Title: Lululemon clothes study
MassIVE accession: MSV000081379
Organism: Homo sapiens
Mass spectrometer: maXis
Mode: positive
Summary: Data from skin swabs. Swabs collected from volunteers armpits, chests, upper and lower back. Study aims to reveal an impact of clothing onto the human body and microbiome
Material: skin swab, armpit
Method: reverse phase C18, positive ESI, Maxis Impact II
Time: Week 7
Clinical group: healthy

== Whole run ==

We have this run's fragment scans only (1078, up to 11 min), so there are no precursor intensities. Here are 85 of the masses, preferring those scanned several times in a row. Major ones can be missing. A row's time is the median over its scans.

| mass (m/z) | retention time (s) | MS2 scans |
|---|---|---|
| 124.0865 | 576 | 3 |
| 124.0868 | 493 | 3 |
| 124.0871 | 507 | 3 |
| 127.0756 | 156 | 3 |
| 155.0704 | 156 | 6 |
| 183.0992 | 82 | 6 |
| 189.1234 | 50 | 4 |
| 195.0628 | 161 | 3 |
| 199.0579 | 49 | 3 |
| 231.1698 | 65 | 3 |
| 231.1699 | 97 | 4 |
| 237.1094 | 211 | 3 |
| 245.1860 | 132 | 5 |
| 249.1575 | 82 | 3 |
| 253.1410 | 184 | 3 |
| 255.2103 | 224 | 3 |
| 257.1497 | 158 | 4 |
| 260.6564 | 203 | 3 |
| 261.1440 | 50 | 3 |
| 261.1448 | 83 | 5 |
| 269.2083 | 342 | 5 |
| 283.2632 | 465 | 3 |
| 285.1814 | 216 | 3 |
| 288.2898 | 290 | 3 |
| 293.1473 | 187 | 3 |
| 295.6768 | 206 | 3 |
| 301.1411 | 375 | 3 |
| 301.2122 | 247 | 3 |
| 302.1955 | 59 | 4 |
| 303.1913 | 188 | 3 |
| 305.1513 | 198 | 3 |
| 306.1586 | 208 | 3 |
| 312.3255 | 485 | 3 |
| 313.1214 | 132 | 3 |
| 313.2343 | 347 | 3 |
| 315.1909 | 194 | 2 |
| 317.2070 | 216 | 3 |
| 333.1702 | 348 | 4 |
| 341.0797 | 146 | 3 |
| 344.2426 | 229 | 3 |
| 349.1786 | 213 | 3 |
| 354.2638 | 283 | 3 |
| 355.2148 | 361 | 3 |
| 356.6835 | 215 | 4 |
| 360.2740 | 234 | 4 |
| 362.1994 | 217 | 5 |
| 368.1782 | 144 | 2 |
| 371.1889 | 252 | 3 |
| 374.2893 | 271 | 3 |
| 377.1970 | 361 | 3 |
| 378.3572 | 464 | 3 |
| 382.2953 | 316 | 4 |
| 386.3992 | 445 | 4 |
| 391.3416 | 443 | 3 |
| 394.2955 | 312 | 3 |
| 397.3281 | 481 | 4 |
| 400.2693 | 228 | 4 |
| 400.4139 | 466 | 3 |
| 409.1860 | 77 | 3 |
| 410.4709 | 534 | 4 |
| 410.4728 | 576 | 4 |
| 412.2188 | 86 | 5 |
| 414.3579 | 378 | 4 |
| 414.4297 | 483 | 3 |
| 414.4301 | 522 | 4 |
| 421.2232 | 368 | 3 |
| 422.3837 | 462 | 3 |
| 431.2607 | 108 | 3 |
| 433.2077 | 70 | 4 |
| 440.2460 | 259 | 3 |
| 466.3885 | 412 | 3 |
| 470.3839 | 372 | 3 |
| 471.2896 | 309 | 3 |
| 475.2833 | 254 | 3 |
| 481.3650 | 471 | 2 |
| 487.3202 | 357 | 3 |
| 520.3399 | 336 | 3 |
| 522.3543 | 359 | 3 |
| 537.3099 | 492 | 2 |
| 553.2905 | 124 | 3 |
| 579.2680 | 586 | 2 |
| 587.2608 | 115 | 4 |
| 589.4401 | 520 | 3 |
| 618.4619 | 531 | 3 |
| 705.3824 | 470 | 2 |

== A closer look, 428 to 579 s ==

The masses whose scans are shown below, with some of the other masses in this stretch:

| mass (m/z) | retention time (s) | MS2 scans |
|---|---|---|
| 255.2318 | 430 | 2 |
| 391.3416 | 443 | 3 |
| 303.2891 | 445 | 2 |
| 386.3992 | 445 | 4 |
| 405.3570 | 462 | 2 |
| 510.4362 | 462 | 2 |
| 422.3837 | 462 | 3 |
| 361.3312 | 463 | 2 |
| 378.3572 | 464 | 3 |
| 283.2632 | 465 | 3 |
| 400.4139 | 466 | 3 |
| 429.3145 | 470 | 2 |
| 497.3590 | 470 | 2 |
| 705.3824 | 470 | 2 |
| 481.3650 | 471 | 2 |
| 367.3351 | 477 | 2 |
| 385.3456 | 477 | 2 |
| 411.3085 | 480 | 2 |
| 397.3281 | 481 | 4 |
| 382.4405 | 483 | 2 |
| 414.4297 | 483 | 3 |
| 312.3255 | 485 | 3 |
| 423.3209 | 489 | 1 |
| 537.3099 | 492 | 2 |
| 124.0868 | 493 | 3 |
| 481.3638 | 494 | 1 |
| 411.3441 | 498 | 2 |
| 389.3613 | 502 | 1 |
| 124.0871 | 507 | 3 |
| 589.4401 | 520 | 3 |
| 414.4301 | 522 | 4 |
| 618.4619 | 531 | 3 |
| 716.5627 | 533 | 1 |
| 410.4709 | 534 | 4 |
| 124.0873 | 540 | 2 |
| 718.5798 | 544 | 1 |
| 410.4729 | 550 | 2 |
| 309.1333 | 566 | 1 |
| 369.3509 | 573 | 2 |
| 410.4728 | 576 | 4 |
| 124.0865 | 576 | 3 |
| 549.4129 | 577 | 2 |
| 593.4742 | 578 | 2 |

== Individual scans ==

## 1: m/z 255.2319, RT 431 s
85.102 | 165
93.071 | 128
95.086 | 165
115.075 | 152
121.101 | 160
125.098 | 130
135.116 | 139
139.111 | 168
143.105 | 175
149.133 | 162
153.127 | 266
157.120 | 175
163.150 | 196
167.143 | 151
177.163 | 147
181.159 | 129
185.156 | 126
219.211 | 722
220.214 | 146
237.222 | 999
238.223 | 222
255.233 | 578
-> Ion formula C16H31O2+; adduct and structure open.
Peak assignments: 255.233 = C16H31O2+ (precursor); 237.222 = C16H29O+ loss of H2O; 219.211 = C16H27+ loss of 2 H2O; 181.159 = C12H21O+ loss of C4H10O; 177.163 = C13H21+; 167.143 = C11H19O+ loss of C5H12O; 153.127 = C10H17O+; 143.105 = C8H15O2+; 139.111 = C9H15O+; 135.116 = C10H15+; 125.098 = C8H13O+; 121.101 = C9H13+; 115.075 = C6H11O2+; 95.086 = C7H11+; 93.071 = C7H9+; 85.102 = C6H13+

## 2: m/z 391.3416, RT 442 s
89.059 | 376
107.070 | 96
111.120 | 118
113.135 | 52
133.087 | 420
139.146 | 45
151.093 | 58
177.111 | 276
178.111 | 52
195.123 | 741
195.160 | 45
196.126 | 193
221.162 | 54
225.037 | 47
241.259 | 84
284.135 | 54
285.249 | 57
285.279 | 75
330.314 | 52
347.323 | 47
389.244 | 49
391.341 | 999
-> Ion C22H47O5+, likely [M+H]+ of C22H46O5; structure open. Likely class: Organooxygen compounds.
Peak assignments: 391.341 = C22H47O5+ (precursor); 285.279 = C18H37O2+; 195.123 = C8H19O5+; 139.146 = C10H19+; 107.070 = C4H11O3+
Candidates for C22H46O5 [M+H]+, with the chance of each: 2-[2-[2-(2-tetradecoxyethoxy)ethoxy]ethoxy]ethanol, CCCCCCCCCCCCCCOCCOCCOCCOCCO 0.48; none of these 0.52

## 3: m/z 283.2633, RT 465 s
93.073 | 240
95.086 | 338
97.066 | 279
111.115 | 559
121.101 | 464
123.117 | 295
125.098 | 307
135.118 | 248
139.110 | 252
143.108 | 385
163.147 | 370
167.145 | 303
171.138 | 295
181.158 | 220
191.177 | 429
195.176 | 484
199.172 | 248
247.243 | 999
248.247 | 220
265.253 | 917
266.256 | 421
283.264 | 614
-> Ion formula C18H35O2+; adduct and structure open.
Peak assignments: 283.264 = C18H35O2+ (precursor); 265.253 = C18H33O+ loss of H2O; 247.243 = C18H31+ loss of 2 H2O; 195.176 = C13H23O+ loss of C5H12O; 181.158 = C12H21O+; 171.138 = C10H19O2+; 167.145 = C11H19O+; 143.108 = C8H15O2+; 135.118 = C10H15+; 125.098 = C8H13O+; 123.117 = C9H15+; 121.101 = C9H13+; 97.066 = C6H9O+; 95.086 = C7H11+

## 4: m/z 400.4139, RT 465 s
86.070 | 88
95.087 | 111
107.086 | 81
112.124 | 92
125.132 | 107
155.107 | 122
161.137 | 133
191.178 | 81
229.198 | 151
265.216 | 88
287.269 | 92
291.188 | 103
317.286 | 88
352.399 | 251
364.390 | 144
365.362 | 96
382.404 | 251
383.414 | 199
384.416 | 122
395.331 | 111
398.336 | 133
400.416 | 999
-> Ion formula probably C25H54NO2+. This scan alone may not settle the call.

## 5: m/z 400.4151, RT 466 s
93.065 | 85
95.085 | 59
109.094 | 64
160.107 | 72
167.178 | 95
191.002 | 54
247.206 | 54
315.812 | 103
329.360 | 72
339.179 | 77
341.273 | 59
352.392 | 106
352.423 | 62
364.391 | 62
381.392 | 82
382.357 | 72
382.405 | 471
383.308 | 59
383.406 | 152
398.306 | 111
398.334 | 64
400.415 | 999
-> Ion formula probably C25H54NO2+.

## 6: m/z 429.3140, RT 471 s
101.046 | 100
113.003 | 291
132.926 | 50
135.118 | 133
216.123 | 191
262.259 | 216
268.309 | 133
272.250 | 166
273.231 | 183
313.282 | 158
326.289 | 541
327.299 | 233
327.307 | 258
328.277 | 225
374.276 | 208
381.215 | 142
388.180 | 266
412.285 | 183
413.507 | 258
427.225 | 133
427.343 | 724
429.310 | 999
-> Precursor loses NH3 to 412.285. By mass alone: 135.118 C10H15+.

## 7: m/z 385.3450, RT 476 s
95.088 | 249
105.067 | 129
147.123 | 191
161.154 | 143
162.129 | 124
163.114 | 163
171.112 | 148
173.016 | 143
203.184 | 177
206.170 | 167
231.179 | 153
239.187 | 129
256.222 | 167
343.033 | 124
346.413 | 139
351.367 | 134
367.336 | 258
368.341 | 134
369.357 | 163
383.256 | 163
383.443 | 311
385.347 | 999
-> Ion formula probably C27H45O+. This scan alone may not settle the call. Some main peaks are unassigned, so the spectrum may be mixed.

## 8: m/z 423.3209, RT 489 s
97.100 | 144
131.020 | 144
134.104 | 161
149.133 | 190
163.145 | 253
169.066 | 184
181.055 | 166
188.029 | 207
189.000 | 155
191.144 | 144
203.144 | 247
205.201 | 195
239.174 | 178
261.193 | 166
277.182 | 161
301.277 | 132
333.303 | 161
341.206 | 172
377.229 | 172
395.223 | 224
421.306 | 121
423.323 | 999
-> Ion formula probably C27H44NaO2+. Another ion of the same compound would help confirm this.

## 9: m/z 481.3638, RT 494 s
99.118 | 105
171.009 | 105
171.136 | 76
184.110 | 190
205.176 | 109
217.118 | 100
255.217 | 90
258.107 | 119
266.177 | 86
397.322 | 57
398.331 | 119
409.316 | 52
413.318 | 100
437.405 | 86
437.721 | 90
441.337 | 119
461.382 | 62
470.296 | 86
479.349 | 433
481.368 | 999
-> By mass alone: 99.118 C7H15+. Ranked ion formulas (unconfirmed): C27H49N2O5+, score 0.10.

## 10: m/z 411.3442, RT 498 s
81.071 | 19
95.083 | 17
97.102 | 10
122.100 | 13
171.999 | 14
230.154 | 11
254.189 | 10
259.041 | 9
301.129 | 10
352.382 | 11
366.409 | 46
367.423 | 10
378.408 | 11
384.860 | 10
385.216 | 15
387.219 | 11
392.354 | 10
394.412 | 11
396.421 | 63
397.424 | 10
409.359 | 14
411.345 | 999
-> By mass alone: 97.102 C7H13+, 81.071 C6H9+.

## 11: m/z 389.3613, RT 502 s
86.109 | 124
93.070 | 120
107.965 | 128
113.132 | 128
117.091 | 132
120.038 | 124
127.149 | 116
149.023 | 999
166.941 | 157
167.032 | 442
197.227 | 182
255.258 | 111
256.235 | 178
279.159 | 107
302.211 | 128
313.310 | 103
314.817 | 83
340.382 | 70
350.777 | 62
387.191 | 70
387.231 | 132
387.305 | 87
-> By mass alone: 127.149 C9H19+, 113.132 C8H17+.

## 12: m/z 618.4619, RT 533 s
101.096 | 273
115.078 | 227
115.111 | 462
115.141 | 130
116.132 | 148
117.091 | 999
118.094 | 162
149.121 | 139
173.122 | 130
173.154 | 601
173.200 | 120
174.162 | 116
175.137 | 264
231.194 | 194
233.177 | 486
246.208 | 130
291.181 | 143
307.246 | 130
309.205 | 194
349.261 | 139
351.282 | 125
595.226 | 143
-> By mass alone: 174.162 C8H20N3O+, 173.200 C10H25N2+.

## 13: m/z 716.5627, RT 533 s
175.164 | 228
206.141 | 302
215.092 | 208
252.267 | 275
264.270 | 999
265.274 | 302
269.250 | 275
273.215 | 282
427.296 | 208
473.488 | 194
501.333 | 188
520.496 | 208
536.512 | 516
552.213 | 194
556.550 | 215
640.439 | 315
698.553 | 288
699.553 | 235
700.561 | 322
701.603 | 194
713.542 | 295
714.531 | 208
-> Ion formula probably C40H78NO9+.

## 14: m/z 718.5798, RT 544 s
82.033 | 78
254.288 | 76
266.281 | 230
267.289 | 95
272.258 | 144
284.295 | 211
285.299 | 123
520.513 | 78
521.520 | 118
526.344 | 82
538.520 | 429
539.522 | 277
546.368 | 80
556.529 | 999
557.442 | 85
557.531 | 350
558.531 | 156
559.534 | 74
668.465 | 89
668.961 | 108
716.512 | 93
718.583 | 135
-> A weak lead: HexCer 34:0;O3, C40H79NO9, [M+H]+.
Peak assignments: 718.583 = C40H80NO9+ (precursor); 557.442 = C32H61O7+; 556.529 = C34H70NO4+; 539.522 = C38H67O+; 538.520 = C34H68NO3+; 520.513 = C34H66NO2+; 284.295 = C18H38NO+; 272.258 = C16H34NO2+; 266.281 = C18H36N+

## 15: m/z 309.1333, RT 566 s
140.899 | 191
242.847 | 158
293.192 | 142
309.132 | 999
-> Ion formula probably C14H22NaO6+. Another ion of the same compound would help confirm this.

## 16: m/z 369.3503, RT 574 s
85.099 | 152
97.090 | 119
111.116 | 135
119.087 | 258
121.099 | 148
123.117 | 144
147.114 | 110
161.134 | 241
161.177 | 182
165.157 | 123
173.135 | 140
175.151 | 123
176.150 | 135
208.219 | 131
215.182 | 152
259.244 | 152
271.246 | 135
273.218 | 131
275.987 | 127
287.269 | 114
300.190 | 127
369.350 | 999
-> Ion formula probably C27H45+.

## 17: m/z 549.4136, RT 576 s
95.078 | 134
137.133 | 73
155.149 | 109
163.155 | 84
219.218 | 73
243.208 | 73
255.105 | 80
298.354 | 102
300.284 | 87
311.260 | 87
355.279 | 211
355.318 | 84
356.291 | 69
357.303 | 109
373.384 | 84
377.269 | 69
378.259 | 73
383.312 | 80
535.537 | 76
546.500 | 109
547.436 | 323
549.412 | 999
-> Precursor loses C6H8O6 to 373.384. By mass alone: 163.155 C6H19N4O+, 137.133 C10H17+.

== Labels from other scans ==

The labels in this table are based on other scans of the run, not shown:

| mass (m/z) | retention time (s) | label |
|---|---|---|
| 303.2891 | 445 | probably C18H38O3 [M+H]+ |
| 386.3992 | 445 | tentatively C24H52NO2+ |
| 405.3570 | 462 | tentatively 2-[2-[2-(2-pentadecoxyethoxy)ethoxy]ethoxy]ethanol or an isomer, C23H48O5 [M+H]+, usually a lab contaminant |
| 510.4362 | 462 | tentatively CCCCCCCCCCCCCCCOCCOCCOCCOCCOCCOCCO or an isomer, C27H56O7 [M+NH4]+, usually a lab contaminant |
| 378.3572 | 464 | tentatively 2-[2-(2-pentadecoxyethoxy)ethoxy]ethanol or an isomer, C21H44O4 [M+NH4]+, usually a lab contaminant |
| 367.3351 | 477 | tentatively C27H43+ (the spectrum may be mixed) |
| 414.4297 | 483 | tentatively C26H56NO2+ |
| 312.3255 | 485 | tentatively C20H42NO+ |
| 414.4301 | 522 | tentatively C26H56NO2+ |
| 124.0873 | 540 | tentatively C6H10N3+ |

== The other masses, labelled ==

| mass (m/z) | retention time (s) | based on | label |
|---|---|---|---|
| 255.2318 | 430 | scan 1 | C16H31O2+ |
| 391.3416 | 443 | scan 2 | probably C22H46O5 [M+H]+ |
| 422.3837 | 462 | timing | probably [M+NH4]+ of the molecule that gives 405.3570 (C23H48O5), usually a lab contaminant |
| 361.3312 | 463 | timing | probably [M+H]+ of the molecule that gives 378.3572 (tentatively 2-[2-(2-pentadecoxyethoxy)ethoxy]ethanol or an isomer), usually a lab contaminant |
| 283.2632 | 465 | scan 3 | C18H35O2+ |
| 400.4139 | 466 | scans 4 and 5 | tentatively C25H54NO2+ |
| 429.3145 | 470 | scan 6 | not assigned |
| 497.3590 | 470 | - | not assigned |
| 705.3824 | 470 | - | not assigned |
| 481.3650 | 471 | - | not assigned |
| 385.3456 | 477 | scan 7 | tentatively C27H45O+ (the spectrum may be mixed) |
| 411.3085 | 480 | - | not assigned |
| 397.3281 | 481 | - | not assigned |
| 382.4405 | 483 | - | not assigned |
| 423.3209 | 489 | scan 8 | tentatively C27H44NaO2+ |
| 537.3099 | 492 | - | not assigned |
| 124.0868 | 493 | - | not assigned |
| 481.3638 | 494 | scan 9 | not assigned |
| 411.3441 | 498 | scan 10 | not assigned |
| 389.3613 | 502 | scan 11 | not assigned |
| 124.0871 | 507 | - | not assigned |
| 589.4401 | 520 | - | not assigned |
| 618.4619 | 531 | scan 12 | not assigned |
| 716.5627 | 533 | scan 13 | tentatively C40H78NO9+ |
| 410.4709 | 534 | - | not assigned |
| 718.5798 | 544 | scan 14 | tentatively HexCer 34:0;O3, C40H79NO9 [M+H]+ |
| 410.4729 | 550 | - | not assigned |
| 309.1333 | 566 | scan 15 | tentatively C14H22NaO6+ |
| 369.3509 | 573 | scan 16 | tentatively C27H45+ |
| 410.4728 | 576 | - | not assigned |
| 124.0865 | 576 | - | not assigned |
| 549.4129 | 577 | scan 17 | not assigned |
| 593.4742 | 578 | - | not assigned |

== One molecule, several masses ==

- At 462 s, 2 masses probably come from one molecule, tentatively 2-[2-[2-(2-pentadecoxyethoxy)ethoxy]ethoxy]ethanol or an isomer (C23H48O5), usually a lab contaminant: 405.3570 [M+H]+ and 422.3837 [M+NH4]+.
- At 464 s, 2 masses probably come from one molecule, tentatively 2-[2-(2-pentadecoxyethoxy)ethoxy]ethanol or an isomer (C21H44O4), usually a lab contaminant: 378.3572 [M+NH4]+ and 361.3312 [M+H]+.